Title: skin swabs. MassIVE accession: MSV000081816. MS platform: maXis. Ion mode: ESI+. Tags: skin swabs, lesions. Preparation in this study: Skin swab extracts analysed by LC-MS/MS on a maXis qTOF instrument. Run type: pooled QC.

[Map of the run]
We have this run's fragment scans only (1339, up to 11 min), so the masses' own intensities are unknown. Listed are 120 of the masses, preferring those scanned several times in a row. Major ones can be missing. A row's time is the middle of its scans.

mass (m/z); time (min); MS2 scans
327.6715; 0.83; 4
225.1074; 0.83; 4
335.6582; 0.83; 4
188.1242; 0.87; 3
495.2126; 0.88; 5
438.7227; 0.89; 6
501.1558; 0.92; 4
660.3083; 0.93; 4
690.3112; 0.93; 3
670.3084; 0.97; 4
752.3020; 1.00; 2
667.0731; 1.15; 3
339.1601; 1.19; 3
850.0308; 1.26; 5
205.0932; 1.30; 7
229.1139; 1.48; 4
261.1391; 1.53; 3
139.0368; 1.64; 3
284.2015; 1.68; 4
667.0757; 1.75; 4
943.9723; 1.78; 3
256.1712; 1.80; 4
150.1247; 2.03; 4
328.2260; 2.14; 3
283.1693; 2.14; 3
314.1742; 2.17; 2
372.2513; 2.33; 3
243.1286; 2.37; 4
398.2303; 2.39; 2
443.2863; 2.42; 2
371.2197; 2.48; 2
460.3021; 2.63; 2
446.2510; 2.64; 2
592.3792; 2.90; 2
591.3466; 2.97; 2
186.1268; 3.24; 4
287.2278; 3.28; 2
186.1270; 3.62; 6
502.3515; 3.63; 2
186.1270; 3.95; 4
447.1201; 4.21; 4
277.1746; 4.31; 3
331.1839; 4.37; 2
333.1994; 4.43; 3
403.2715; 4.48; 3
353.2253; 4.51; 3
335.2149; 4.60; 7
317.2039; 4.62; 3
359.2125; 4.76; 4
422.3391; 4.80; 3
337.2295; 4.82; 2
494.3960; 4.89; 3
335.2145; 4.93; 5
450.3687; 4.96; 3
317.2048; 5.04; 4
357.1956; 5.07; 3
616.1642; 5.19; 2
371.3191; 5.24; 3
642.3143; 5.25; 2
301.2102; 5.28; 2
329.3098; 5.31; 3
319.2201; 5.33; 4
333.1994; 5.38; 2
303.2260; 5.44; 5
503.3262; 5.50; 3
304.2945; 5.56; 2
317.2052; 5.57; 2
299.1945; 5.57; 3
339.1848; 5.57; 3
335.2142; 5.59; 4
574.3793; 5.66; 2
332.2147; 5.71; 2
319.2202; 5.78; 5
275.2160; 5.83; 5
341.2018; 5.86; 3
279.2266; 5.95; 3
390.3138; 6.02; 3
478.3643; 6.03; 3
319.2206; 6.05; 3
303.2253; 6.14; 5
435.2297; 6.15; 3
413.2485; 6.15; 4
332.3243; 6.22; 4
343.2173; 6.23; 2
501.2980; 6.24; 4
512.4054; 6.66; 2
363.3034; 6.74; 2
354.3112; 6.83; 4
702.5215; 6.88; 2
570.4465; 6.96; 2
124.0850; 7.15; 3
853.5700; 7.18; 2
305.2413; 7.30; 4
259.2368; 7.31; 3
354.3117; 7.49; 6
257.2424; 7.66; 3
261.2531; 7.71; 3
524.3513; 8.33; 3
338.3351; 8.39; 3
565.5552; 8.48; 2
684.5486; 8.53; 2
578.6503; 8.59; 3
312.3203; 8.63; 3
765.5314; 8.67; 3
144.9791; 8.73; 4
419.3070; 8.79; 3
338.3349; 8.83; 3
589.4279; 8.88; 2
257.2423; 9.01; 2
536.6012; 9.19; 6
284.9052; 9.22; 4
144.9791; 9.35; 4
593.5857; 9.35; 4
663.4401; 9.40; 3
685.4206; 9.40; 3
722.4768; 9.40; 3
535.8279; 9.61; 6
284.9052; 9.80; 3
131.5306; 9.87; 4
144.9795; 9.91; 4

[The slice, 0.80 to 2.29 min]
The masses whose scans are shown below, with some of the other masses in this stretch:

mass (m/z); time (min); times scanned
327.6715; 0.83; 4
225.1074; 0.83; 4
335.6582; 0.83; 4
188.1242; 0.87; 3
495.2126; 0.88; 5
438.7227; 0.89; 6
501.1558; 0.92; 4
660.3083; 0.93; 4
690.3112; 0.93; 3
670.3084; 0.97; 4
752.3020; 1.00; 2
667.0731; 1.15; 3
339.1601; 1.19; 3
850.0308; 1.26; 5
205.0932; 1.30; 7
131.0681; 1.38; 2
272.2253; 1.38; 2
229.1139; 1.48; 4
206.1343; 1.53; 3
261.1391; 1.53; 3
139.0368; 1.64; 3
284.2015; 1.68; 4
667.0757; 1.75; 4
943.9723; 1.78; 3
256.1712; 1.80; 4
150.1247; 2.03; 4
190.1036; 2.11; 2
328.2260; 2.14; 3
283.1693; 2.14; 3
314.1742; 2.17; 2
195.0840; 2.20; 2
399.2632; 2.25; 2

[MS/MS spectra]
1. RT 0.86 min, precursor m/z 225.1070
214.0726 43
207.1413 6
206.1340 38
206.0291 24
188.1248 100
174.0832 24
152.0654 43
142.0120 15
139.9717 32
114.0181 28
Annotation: Unknown.

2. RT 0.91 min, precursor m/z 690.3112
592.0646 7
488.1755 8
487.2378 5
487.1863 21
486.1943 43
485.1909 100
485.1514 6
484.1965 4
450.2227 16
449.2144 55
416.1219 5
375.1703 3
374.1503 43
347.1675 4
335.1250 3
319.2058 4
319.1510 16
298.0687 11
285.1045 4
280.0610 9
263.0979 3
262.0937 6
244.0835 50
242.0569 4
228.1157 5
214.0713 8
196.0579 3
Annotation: Formula candidates: C35H48NO13+, score 0.12.

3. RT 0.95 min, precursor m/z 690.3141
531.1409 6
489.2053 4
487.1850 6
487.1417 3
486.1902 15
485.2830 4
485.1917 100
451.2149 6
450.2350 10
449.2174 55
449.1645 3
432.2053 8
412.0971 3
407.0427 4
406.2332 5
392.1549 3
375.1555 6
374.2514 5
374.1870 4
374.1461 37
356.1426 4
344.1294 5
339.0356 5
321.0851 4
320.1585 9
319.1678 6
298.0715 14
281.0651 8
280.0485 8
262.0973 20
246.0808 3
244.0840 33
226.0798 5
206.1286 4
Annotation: Formula candidates: C35H48NO13+, score 0.10.

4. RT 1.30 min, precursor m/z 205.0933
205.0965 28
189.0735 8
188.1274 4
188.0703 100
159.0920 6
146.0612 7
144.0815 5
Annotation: Ion formula probably C6H13N4O4+. Possibly formed in the source.

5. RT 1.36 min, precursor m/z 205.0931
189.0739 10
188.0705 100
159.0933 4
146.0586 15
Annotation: Ion formula probably C9H14N2NaO2+. This ion alone may not settle the call.

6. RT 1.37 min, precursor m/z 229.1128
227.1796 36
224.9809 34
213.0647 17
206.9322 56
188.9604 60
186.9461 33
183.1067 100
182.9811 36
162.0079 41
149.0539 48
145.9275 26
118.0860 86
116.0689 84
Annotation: Losses from the precursor: CH2O2 to 183.1067. By mass alone: 116.0689 C5H10NO2+.

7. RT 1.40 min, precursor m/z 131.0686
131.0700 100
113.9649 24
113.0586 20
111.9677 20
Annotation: Losses from the precursor: H2O to 113.0586. C6H11O3+; most likely C6H10O3 as [M+H]+. No structure assigned.

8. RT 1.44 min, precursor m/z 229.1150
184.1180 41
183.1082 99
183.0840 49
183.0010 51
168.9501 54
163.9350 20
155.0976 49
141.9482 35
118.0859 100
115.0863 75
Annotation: Losses from the precursor: CH2O2 to 183.1082. By mass alone: 118.0859 C5H12NO2+, 115.0863 C5H11N2O+.

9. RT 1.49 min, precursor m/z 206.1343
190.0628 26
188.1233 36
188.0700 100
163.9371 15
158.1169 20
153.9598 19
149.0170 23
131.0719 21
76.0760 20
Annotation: Losses from the precursor: H2O to 188.1233. By mass alone: 76.0760 C3H10NO+.

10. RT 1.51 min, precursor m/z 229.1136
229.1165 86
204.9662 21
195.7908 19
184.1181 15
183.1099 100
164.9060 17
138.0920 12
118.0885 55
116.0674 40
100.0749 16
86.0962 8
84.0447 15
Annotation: Losses from the precursor: CH2O2 to 183.1099. By mass alone: 86.0962 C5H12N+.

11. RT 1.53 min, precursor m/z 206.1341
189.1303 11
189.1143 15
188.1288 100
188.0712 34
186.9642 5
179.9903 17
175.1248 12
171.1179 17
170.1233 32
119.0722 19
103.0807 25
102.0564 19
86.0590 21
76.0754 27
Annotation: By mass alone: 76.0754 C3H10NO+.

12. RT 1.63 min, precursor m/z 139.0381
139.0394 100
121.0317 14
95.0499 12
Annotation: Ion formula C7H7O3+; adduct and structure open. A better scan would help confirm this.

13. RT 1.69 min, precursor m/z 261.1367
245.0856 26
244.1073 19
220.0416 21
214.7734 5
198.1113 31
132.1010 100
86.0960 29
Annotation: By mass alone: 86.0960 C5H12N+. Possible markers: 86.0960 (leucine or isoleucine immonium). Formula candidates: C13H17N4O2+, score 0.44; C10H21N4O2S+, score 0.15.

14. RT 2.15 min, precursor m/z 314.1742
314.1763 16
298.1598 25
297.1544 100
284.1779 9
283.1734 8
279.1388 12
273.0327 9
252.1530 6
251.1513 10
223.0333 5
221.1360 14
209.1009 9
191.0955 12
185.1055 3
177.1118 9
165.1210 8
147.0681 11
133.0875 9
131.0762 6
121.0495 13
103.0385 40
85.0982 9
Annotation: Losses from the precursor: H2O + NH3 to 279.1388. Ion formula C19H24NO3+; adduct and structure open. A better scan would help confirm this. Much of the strong signal is not assigned to this ion.

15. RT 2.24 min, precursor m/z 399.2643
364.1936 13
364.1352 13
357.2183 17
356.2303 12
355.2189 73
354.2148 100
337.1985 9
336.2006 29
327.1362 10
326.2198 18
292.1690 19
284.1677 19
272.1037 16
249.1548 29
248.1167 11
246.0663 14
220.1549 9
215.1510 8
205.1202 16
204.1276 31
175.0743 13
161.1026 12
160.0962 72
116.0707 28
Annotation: Losses from the precursor: C3H6 to 357.2183. By mass alone: 116.0707 C5H10NO2+.

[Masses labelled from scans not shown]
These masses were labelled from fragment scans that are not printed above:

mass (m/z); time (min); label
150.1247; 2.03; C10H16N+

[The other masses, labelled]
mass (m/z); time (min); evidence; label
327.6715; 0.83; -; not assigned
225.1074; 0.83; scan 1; not assigned
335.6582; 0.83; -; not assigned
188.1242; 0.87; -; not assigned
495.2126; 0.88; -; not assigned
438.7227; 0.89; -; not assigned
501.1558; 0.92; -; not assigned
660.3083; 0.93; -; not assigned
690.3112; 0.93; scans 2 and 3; not assigned
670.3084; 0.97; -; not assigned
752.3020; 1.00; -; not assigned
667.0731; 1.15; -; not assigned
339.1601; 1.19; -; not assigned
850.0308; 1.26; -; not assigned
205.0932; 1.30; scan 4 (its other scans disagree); tentatively C6H13N4O4+
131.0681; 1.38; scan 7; probably C6H10O3 [M+H]+
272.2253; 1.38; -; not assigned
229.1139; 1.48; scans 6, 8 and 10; not assigned
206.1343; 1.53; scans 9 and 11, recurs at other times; not assigned (perhaps background, or a peak's tail)
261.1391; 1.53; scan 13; not assigned
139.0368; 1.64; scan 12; probably C7H7O3+
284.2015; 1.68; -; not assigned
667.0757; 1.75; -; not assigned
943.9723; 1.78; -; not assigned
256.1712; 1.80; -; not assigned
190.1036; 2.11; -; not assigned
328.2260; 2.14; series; probably a PEG-type polymer or detergent, one of a series with steps of C2H4O
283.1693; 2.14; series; probably a PEG-type polymer or detergent, one of a series with steps of C2H4O
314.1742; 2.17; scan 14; probably C19H24NO3+ (the spectrum may be mixed), in a PEG-type series, so probably a contaminant
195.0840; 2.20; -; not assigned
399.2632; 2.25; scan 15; not assigned